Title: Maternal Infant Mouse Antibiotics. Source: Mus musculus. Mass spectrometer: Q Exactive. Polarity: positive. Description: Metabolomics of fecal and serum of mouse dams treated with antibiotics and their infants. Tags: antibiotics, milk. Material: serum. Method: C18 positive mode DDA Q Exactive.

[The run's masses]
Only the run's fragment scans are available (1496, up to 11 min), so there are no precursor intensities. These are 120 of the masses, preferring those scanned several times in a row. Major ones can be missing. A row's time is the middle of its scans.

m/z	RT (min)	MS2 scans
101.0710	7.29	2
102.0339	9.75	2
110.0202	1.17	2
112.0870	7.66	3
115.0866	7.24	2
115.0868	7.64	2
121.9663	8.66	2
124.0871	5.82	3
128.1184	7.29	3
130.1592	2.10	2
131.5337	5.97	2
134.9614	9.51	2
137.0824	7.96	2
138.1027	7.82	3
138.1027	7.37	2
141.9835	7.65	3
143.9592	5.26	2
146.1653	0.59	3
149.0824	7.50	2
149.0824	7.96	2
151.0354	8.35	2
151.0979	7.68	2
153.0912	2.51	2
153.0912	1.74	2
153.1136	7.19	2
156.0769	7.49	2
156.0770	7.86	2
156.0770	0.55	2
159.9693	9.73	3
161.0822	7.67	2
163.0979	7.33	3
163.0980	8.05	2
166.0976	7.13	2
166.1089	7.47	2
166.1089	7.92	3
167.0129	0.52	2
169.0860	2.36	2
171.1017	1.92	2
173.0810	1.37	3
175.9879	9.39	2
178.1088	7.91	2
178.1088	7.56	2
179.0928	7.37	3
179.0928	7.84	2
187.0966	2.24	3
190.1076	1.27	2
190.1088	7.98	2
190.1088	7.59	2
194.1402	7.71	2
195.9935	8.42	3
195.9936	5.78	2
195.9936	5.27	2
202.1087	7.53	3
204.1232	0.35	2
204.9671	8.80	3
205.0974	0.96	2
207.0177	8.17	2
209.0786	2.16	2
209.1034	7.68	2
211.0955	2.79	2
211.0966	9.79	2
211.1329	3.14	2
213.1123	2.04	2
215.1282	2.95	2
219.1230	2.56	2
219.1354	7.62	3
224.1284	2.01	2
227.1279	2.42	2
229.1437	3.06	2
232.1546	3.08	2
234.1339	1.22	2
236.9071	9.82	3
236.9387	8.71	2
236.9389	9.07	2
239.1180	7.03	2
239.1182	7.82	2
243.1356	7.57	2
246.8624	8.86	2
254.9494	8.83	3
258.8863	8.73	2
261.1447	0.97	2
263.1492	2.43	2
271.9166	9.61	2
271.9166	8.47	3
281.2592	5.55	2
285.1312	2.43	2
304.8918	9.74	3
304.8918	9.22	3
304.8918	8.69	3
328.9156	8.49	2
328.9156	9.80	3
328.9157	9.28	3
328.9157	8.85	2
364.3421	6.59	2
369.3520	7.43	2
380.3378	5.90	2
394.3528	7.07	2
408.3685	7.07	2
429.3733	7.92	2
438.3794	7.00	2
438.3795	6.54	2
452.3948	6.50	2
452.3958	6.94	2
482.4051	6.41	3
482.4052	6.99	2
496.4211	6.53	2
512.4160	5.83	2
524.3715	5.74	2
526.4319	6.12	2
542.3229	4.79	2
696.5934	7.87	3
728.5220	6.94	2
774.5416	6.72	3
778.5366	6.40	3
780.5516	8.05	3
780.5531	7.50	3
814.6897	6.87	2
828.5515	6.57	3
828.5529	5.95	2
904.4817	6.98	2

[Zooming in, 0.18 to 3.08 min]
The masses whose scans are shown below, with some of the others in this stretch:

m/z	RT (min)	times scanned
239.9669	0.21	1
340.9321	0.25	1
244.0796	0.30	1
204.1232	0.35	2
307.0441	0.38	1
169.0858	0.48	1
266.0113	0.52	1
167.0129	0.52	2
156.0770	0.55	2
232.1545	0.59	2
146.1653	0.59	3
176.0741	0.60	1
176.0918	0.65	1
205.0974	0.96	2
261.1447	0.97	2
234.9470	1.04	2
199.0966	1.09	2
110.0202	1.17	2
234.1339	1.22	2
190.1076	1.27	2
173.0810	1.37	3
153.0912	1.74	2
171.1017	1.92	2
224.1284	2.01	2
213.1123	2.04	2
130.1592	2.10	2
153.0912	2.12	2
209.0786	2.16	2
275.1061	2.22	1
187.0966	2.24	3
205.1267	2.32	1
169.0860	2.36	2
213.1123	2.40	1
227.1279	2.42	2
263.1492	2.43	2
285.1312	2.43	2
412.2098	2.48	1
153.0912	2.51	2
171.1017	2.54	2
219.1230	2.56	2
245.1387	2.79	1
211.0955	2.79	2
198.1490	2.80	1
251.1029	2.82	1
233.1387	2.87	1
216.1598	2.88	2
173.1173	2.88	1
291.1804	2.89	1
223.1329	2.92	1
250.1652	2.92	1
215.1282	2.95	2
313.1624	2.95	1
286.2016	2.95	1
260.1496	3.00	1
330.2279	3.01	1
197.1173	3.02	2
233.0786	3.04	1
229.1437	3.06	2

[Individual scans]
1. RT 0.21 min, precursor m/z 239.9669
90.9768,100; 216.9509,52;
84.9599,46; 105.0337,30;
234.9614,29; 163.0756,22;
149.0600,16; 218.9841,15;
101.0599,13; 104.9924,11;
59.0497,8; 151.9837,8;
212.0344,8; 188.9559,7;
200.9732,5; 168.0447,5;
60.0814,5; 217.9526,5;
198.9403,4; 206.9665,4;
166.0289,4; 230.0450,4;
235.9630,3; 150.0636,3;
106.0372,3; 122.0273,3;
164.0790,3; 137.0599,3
Reads as inorganic or metal-containing ion. Confidence 0.80.

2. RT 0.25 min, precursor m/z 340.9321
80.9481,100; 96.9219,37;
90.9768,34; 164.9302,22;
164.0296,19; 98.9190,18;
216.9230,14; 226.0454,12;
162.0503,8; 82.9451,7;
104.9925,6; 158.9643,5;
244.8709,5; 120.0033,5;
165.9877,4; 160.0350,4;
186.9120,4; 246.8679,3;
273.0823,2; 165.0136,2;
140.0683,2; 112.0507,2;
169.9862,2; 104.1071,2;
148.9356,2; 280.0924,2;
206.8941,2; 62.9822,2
Reads as inorganic or metal-containing ion. Confidence 0.80.

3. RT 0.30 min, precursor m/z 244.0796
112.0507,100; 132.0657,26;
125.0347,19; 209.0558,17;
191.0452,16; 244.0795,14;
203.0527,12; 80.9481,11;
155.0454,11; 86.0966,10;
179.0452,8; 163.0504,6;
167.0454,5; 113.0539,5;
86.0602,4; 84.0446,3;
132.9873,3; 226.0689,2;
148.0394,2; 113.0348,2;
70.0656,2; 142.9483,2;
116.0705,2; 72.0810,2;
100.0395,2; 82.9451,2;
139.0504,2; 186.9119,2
Composition C8H15NNaO6+; not identified further. This scan alone may not settle the call.

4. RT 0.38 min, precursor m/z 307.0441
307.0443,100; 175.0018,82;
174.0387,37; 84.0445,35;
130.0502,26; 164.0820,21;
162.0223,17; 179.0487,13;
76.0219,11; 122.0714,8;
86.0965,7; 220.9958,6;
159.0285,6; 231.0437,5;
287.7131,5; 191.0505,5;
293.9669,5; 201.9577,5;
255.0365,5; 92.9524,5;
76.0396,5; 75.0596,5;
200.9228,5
[M+K]+ of C10H12N4O5, probably Inosine, O=c1nc[nH]c2c1ncn2C1OC(CO)C(O)C1O. Another ion of the same compound would help confirm this. Confidence 0.75.
Peak assignments:
- m/z 76.0396 C2H6NO2+
- m/z 84.0445 C4H6NO+
- m/z 122.0714 C6H8N3+
- m/z 130.0502 C5H8NO3+
- m/z 164.0820 C8H10N3O+
- m/z 174.0387 C4H6N4O4+•
- m/z 175.0018 C5H4KN4O+
- m/z 220.9958 C7H6KN2O4+ (C3H6N2O lost)
- m/z 307.0443 C10H12KN4O5+ precursor

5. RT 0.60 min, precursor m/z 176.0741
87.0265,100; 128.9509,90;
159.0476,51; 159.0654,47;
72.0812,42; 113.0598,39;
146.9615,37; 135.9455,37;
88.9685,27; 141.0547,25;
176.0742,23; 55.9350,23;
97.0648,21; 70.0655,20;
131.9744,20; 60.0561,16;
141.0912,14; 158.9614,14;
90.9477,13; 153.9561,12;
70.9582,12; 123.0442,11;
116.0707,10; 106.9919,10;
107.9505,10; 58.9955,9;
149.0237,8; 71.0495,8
Ion C7H14NO2S+, likely [M+H]+ of C7H13NO2S; structure open. Much of the strong signal is not assigned to this ion.

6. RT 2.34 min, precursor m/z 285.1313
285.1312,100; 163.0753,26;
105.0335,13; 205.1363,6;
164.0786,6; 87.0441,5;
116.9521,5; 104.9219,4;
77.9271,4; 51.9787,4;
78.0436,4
Ion C12H22NaO6+, likely [M+Na]+ of C12H22O6; structure open. Another ion of the same compound would help confirm this. Confidence 0.92.
Peak assignments:
- m/z 87.0441 C4H7O2+
- m/z 105.0335 C7H5O+
- m/z 163.0753 C10H11O2+
- m/z 285.1312 C12H22NaO6+ precursor

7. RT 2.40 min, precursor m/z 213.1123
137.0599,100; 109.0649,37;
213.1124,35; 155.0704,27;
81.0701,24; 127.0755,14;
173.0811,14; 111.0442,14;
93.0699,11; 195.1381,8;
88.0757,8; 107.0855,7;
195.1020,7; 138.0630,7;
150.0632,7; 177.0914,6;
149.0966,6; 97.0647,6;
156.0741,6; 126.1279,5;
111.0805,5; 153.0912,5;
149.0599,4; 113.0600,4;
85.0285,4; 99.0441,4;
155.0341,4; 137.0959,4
Composition C11H17O4+; not identified further. Confidence 1.00.
Peak assignments:
- m/z 81.0701 C6H9+
- m/z 93.0699 C7H9+
- m/z 97.0647 C6H9O+
- m/z 107.0855 C8H11+
- m/z 109.0649 C7H9O+
- m/z 111.0442 C6H7O2+
- m/z 111.0805 C7H11O+
- m/z 113.0600 C6H9O2+
- m/z 127.0755 C7H11O2+ (C4H6O2 lost)
- m/z 137.0599 C8H9O2+ (C3H8O2 lost)
- m/z 149.0599 C9H9O2+
- m/z 149.0966 C10H13O+ (CH2O2 + H2O lost)
- m/z 153.0912 C9H13O2+ (C2H4O2 lost)
- m/z 155.0704 C8H11O3+ (C3H6O lost)
- m/z 173.0811 C8H13O4+ (C3H4 lost)
- m/z 177.0914 C11H13O2+ (2 H2O lost)
- m/z 195.1020 C11H15O3+ (H2O lost)
- m/z 213.1124 C11H17O4+ precursor

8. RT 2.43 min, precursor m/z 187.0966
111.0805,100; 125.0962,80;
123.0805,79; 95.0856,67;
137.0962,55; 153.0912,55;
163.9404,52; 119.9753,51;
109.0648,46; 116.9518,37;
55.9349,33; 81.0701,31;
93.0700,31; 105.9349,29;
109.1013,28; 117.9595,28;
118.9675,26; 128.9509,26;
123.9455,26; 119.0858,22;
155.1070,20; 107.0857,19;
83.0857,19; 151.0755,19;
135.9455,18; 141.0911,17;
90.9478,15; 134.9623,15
Ion C9H15O4+, likely [M+H]+ of C9H14O4; structure open. Confidence 0.95.
Peak assignments:
- m/z 81.0701 C6H9+
- m/z 83.0857 C6H11+
- m/z 93.0700 C7H9+ (C2H6O4 lost)
- m/z 95.0856 C7H11+ (C2H4O4 lost)
- m/z 107.0857 C8H11+ (CH4O4 lost)
- m/z 109.0648 C7H9O+ (C2H6O3 lost)
- m/z 109.1013 C8H13+ (CH2O4 lost)
- m/z 111.0805 C7H11O+ (C2H4O3 lost)
- m/z 123.0805 C8H11O+ (CH2O2 + H2O lost)
- m/z 125.0962 C8H13O+ (CH2O3 lost)
- m/z 141.0911 C8H13O2+ (CH2O2 lost)
- m/z 151.0755 C9H11O2+ (2 H2O lost)

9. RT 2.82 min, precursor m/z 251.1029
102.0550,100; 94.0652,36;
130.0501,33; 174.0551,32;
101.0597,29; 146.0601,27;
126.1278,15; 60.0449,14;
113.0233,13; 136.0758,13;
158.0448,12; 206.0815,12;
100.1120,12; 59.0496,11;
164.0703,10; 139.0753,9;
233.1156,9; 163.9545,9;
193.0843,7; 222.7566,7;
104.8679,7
Tentatively methyl 4-(2-aminophenyl)-2-formamido-4-oxobutanoate, COC(=O)C(CC(=O)c1ccccc1N)NC=O or a related isomer (C12H14N2O4, [M+H]+). Confidence 0.51.
Peak assignments:
- m/z 59.0496 C3H7O+
- m/z 60.0449 C2H6NO+
- m/z 94.0652 C6H8N+
- m/z 101.0597 C5H9O2+
- m/z 102.0550 C4H8NO2+
- m/z 113.0233 C5H5O3+
- m/z 130.0501 C5H8NO3+
- m/z 136.0758 C8H10NO+
- m/z 139.0753 C8H11O2+
- m/z 146.0601 C9H8NO+
- m/z 158.0448 C6H8NO4+ (C6H7N lost)
- m/z 164.0703 C9H10NO2+ (C3H5NO2 lost)
- m/z 174.0551 C10H8NO2+ (C2H7NO2 lost)
- m/z 206.0815 C11H12NO3+ (CH3NO lost)
Possible structures for C12H14N2O4 [M+H]+ (probability):
- methyl 4-(2-aminophenyl)-2-formamido-4-oxobutanoate, COC(=O)C(CC(=O)c1ccccc1N)NC=O, p=0.34
- other, p=0.66

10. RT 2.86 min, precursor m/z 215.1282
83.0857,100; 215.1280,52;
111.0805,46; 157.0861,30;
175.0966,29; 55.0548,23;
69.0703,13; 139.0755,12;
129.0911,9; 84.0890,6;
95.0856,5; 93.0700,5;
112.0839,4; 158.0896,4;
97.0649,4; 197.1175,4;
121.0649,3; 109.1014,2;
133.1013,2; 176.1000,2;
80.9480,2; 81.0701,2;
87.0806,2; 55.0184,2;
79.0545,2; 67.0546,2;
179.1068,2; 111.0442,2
Composition C11H19O4+; not identified further. Confidence 1.00.
Peak assignments:
- m/z 55.0548 C4H7+
- m/z 69.0703 C5H9+
- m/z 83.0857 C6H11+
- m/z 93.0700 C7H9+
- m/z 95.0856 C7H11+
- m/z 111.0805 C7H11O+
- m/z 129.0911 C7H13O2+ (C4H6O2 lost)
- m/z 139.0755 C8H11O2+ (C3H8O2 lost)
- m/z 157.0861 C8H13O3+ (C3H6O lost)
- m/z 175.0966 C8H15O4+ (C3H4 lost)
- m/z 215.1280 C11H19O4+ precursor

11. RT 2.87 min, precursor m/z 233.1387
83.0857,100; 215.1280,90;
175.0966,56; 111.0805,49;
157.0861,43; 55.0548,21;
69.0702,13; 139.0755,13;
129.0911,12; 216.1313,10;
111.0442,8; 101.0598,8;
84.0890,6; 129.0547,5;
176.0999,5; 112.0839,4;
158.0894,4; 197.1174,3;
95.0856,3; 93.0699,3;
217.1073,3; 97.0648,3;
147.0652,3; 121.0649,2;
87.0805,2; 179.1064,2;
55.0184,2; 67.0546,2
Tentatively 8-(3-hydroxypropoxy)-8-oxooctanoic acid, O=C(O)CCCCCCC(=O)OCCCO or a related isomer (C11H20O5, [M+H]+). Confidence 0.52.
Peak assignments:
- m/z 55.0548 C4H7+
- m/z 69.0702 C5H9+
- m/z 83.0857 C6H11+
- m/z 101.0598 C5H9O2+
- m/z 111.0442 C6H7O2+
- m/z 111.0805 C7H11O+
- m/z 129.0547 C6H9O3+
- m/z 129.0911 C7H13O2+
- m/z 139.0755 C8H11O2+
- m/z 157.0861 C8H13O3+ (C3H8O2 lost)
- m/z 175.0966 C8H15O4+ (C3H6O lost)
- m/z 215.1280 C11H19O4+ (H2O lost)
Possible structures for C11H20O5 [M+H]+ (probability):
- 8-(3-hydroxypropoxy)-8-oxooctanoic acid, O=C(O)CCCCCCC(=O)OCCCO, p=0.38
- CC(O)COC(=O)CCCCCCC(=O)O (in silico), p=0.04
- other, p=0.58

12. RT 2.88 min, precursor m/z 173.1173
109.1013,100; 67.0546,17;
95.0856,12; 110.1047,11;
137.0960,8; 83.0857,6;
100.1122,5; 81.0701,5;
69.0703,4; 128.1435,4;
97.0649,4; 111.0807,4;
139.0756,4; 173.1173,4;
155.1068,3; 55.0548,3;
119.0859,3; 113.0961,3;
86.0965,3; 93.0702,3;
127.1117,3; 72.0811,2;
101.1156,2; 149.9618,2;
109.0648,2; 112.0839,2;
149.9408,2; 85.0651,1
Ion C9H17O3+, likely [M+H]+ of C9H16O3; structure open. Confidence 0.95.
Peak assignments:
- m/z 67.0546 C5H7+
- m/z 69.0703 C5H9+
- m/z 81.0701 C6H9+ (C3H8O3 lost)
- m/z 83.0857 C6H11+ (C3H6O3 lost)
- m/z 95.0856 C7H11+ (C2H6O3 lost)
- m/z 97.0649 C6H9O+ (C3H8O2 lost)
- m/z 109.1013 C8H13+ (CH2O2 + H2O lost)
- m/z 111.0807 C7H11O+ (C2H6O2 lost)
- m/z 137.0960 C9H13O+ (2 H2O lost)
- m/z 139.0756 C8H11O2+
- m/z 173.1173 C9H17O3+ precursor

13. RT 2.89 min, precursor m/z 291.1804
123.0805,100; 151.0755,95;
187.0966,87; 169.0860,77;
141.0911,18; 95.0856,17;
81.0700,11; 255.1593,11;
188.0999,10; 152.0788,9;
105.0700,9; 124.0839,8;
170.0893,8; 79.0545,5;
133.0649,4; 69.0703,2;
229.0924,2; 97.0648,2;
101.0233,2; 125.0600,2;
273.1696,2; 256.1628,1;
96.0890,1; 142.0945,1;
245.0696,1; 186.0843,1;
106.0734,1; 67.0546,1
Ion C14H27O6+, likely [M+H]+ of C14H26O6; structure open. Confidence 0.99.
Peak assignments:
- m/z 79.0545 C6H7+
- m/z 81.0700 C6H9+
- m/z 95.0856 C7H11+
- m/z 105.0700 C8H9+
- m/z 123.0805 C8H11O+
- m/z 133.0649 C9H9O+
- m/z 141.0911 C8H13O2+
- m/z 151.0755 C9H11O2+
- m/z 187.0966 C9H15O4+
- m/z 255.1593 C14H23O4+ (2 H2O lost)

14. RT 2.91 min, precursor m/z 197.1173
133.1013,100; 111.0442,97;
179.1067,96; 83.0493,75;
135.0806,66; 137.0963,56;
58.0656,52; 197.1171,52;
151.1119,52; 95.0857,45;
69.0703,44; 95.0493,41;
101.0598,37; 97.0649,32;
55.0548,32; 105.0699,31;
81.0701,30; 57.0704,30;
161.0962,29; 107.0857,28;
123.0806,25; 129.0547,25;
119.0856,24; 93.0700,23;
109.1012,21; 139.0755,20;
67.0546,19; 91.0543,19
Composition C11H17O3+; not identified further. Confidence 1.00.
Peak assignments:
- m/z 55.0548 C4H7+
- m/z 57.0704 C4H9+
- m/z 67.0546 C5H7+
- m/z 69.0703 C5H9+
- m/z 81.0701 C6H9+
- m/z 83.0493 C5H7O+
- m/z 91.0543 C7H7+
- m/z 93.0700 C7H9+
- m/z 95.0493 C6H7O+
- m/z 95.0857 C7H11+
- m/z 97.0649 C6H9O+
- m/z 101.0598 C5H9O2+ (C6H8O lost)
- m/z 105.0699 C8H9+ (C3H8O3 lost)
- m/z 107.0857 C8H11+ (C3H6O3 lost)
- m/z 109.1012 C8H13+ (C3H4O3 lost)
- m/z 111.0442 C6H7O2+ (C5H10O lost)
- m/z 119.0856 C9H11+ (C2H6O3 lost)
- m/z 123.0806 C8H11O+ (C3H6O2 lost)
- m/z 129.0547 C6H9O3+ (C5H8 lost)
- m/z 133.1013 C10H13+ (CH2O2 + H2O lost)
- m/z 135.0806 C9H11O+ (C2H6O2 lost)
- m/z 137.0963 C9H13O+ (C2H4O2 lost)
- m/z 139.0755 C8H11O2+ (C3H6O lost)
- m/z 151.1119 C10H15O+ (CH2O2 lost)
- m/z 161.0962 C11H13O+ (2 H2O lost)
- m/z 179.1067 C11H15O2+ (H2O lost)
- m/z 197.1171 C11H17O3+ precursor

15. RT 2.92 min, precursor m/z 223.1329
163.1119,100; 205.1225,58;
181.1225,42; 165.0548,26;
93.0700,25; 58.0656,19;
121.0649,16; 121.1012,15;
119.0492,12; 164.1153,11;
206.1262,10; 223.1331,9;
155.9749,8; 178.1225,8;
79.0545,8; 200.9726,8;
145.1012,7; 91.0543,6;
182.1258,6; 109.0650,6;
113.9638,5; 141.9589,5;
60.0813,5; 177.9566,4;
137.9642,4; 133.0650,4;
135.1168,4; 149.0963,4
Composition C13H19O3+; not identified further. Confidence 1.00.
Peak assignments:
- m/z 79.0545 C6H7+
- m/z 91.0543 C7H7+
- m/z 93.0700 C7H9+
- m/z 109.0650 C7H9O+
- m/z 119.0492 C8H7O+
- m/z 121.0649 C8H9O+
- m/z 121.1012 C9H13+
- m/z 133.0650 C9H9O+ (C4H10O2 lost)
- m/z 145.1012 C11H13+ (C2H6O3 lost)
- m/z 163.1119 C11H15O+ (C2H4O2 lost)
- m/z 165.0548 C9H9O3+ (C4H10 lost)
- m/z 181.1225 C11H17O2+ (C2H2O lost)
- m/z 205.1225 C13H17O2+ (H2O lost)
- m/z 223.1331 C13H19O3+ precursor

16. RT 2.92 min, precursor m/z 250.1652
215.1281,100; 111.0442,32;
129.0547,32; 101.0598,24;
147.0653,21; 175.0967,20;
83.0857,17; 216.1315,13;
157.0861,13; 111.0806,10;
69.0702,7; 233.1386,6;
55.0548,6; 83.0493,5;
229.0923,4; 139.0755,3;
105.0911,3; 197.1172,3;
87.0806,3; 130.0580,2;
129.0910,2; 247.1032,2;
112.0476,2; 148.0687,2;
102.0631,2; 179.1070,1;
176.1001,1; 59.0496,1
Appears at about the same time as scan 11, and the two masses fit one molecule, C11H20O5, as [M+H]+ there and [M+NH4]+ here. The ion is then C11H24NO5+.
Peak assignments:
- m/z 55.0548 C4H7+
- m/z 69.0702 C5H9+
- m/z 83.0493 C5H7O+
- m/z 83.0857 C6H11+
- m/z 101.0598 C5H9O2+
- m/z 111.0442 C6H7O2+
- m/z 111.0806 C7H11O+
- m/z 129.0547 C6H9O3+
- m/z 147.0653 C6H11O4+
- m/z 157.0861 C8H13O3+
- m/z 175.0967 C8H15O4+ (C3H9NO lost)
- m/z 215.1281 C11H19O4+ (H2O + NH3 lost)
- m/z 233.1386 C11H21O5+ (NH3 lost)

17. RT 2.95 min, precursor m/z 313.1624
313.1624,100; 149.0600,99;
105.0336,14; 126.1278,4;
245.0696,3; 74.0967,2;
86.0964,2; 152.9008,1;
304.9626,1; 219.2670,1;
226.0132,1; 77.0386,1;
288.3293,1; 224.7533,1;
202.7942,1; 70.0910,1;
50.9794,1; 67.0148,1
Comes out with scan 13, and the two masses fit one molecule, C14H26O6, as [M+H]+ there and [M+Na]+ here. The ion is then C14H26NaO6+.
Peak assignments:
- m/z 105.0336 C7H5O+
- m/z 149.0600 C9H9O2+
- m/z 313.1624 C14H26NaO6+ precursor

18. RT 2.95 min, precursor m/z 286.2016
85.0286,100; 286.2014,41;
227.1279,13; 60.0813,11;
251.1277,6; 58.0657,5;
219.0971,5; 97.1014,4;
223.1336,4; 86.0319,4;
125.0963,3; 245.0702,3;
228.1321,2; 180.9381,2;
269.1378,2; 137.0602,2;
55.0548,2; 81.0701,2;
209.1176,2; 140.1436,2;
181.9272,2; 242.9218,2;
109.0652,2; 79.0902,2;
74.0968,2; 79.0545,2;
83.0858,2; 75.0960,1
acylcarnitine; CAR 8:1; C15H27NO4; [M+H]+.
Peak assignments:
- m/z 58.0657 C3H8N+
- m/z 60.0813 C3H10N+
- m/z 85.0286 C4H5O2+
- m/z 227.1279 C12H19O4+ (C3H9N lost)
- m/z 286.2014 C15H28NO4+ precursor

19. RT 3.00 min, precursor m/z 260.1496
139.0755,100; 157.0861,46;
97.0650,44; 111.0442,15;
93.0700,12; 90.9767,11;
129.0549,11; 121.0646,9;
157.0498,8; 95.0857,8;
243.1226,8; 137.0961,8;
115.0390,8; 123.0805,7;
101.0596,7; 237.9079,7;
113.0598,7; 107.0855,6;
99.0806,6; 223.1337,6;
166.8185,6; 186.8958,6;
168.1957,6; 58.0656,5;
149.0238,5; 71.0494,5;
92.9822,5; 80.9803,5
Composition C12H22NO5+; not identified further. Confidence 0.99.
Peak assignments:
- m/z 71.0494 C4H7O+
- m/z 93.0700 C7H9+
- m/z 95.0857 C7H11+
- m/z 97.0650 C6H9O+
- m/z 99.0806 C6H11O+
- m/z 101.0596 C5H9O2+
- m/z 107.0855 C8H11+
- m/z 111.0442 C6H7O2+
- m/z 113.0598 C6H9O2+
- m/z 115.0390 C5H7O3+
- m/z 121.0646 C8H9O+
- m/z 123.0805 C8H11O+
- m/z 129.0549 C6H9O3+
- m/z 137.0961 C9H13O+
- m/z 139.0755 C8H11O2+
- m/z 157.0498 C7H9O4+
- m/z 157.0861 C8H13O3+
- m/z 243.1226 C12H19O5+ (NH3 lost)

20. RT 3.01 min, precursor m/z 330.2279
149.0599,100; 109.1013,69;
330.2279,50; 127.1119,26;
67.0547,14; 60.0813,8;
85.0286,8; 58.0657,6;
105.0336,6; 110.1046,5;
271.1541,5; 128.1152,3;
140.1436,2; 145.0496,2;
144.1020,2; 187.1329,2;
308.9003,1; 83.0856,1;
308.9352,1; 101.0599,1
Best ion formula, uncertain: C17H32NO5+. Confidence 0.76.
Peak assignments:
- m/z 58.0657 C3H8N+
- m/z 60.0813 C3H10N+
- m/z 67.0547 C5H7+
- m/z 85.0286 C4H5O2+
- m/z 105.0336 C7H5O+
- m/z 109.1013 C8H13+
- m/z 127.1119 C8H15O+
- m/z 149.0599 C9H9O2+
- m/z 271.1541 C14H23O5+ (C3H9N lost)
- m/z 330.2279 C17H32NO5+ precursor

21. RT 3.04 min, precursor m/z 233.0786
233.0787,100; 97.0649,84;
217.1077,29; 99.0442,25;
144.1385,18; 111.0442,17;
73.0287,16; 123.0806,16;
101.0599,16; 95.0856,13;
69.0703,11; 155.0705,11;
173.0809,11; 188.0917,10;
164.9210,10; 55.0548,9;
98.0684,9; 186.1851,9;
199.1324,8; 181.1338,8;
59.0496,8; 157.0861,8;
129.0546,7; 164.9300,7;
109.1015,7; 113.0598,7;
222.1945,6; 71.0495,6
Ion C11H14NaO4+, likely [M+Na]+ of C11H14O4; structure open. Another ion of the same compound would help confirm this. Confidence 0.92.
Peak assignments:
- m/z 55.0548 C4H7+
- m/z 59.0496 C3H7O+
- m/z 69.0703 C5H9+
- m/z 71.0495 C4H7O+
- m/z 73.0287 C3H5O2+
- m/z 95.0856 C7H11+
- m/z 97.0649 C6H9O+
- m/z 99.0442 C5H7O2+
- m/z 101.0599 C5H9O2+
- m/z 109.1015 C8H13+
- m/z 111.0442 C6H7O2+
- m/z 113.0598 C6H9O2+
- m/z 123.0806 C8H11O+
- m/z 129.0546 C6H9O3+
- m/z 155.0705 C8H11O3+ (C3H3NaO lost)
- m/z 157.0861 C8H13O3+ (C3HNaO lost)
- m/z 173.0809 C8H13O4+ (C3HNa lost)
- m/z 233.0787 C11H14NaO4+ precursor

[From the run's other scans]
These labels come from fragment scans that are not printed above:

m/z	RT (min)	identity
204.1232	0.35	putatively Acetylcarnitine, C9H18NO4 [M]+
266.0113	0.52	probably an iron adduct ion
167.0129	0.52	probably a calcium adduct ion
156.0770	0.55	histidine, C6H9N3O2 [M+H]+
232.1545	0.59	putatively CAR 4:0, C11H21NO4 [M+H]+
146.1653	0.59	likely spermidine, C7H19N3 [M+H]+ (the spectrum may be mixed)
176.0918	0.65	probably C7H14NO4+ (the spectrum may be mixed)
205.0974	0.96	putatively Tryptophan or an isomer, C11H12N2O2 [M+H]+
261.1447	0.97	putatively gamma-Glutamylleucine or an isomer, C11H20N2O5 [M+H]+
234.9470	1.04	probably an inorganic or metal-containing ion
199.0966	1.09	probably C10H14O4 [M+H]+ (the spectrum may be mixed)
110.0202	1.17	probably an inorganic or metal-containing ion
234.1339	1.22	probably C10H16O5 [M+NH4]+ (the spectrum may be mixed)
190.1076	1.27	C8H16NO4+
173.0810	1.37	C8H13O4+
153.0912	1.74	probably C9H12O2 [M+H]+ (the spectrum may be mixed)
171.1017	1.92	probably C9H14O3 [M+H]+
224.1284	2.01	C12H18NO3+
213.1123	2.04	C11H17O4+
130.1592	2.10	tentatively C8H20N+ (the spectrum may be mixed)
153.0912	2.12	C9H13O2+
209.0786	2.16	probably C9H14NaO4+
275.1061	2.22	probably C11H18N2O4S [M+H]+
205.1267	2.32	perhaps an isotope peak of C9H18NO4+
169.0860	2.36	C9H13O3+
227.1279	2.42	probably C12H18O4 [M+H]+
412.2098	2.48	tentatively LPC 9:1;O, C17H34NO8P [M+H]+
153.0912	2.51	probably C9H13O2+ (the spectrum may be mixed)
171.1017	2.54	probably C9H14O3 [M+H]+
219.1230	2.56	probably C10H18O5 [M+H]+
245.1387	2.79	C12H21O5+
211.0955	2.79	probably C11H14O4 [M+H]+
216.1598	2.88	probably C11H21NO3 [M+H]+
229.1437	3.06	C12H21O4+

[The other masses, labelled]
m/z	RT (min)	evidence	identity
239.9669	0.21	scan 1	probably an inorganic or metal-containing ion
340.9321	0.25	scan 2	probably an inorganic or metal-containing ion
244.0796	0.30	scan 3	probably C8H15NNaO6+
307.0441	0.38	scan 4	likely Inosine, C10H12N4O5 [M+K]+
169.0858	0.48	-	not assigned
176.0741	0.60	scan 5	probably C7H13NO2S [M+H]+ (the spectrum may be mixed)
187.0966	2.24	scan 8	probably C9H14O4 [M+H]+
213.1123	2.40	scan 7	C11H17O4+
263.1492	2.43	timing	probably [M+H]+ of the molecule that gives 285.1312 (C12H22O6)
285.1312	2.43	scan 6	probably C12H22O6 [M+Na]+
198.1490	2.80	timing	probably [M+H-H2O]+ of the molecule that gives 216.1598 (C11H21NO3)
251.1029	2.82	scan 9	tentatively methyl 4-(2-aminophenyl)-2-formamido-4-oxobutanoate or an isomer, C12H14N2O4 [M+H]+
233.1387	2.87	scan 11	tentatively 8-(3-hydroxypropoxy)-8-oxooctanoic acid or an isomer, C11H20O5 [M+H]+
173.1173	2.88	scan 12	probably C9H16O3 [M+H]+
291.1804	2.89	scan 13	probably C14H26O6 [M+H]+
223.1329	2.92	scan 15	C13H19O3+
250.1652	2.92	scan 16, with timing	probably [M+NH4]+ of the molecule that gives 233.1387 (tentatively 8-(3-hydroxypropoxy)-8-oxooctanoic acid or an isomer)
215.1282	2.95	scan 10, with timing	probably [M+H-H2O]+ of the molecule that gives 233.1387 (tentatively 8-(3-hydroxypropoxy)-8-oxooctanoic acid or an isomer)
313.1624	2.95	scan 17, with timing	probably [M+Na]+ of the molecule that gives 291.1804 (C14H26O6)
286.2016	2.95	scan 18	CAR 8:1, C15H27NO4 [M+H]+
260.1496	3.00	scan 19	C12H22NO5+
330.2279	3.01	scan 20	tentatively C17H32NO5+
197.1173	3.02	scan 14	C11H17O3+
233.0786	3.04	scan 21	probably C11H14O4 [M+Na]+

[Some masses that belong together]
- At 2.43 min, 2 masses probably come from one molecule, C12H22O6: 285.1312 [M+Na]+ and 263.1492 [M+H]+.
- At 2.87 min, 3 masses probably come from one molecule, tentatively 8-(3-hydroxypropoxy)-8-oxooctanoic acid or an isomer (C11H20O5): 233.1387 [M+H]+, 250.1652 [M+NH4]+ and 215.1282 [M+H-H2O]+.
- At 2.88 min, 2 masses probably come from one molecule, C11H21NO3: 216.1598 [M+H]+ and 198.1490 [M+H-H2O]+.
- At 2.89 min, 2 masses probably come from one molecule, C14H26O6: 291.1804 [M+H]+ and 313.1624 [M+Na]+.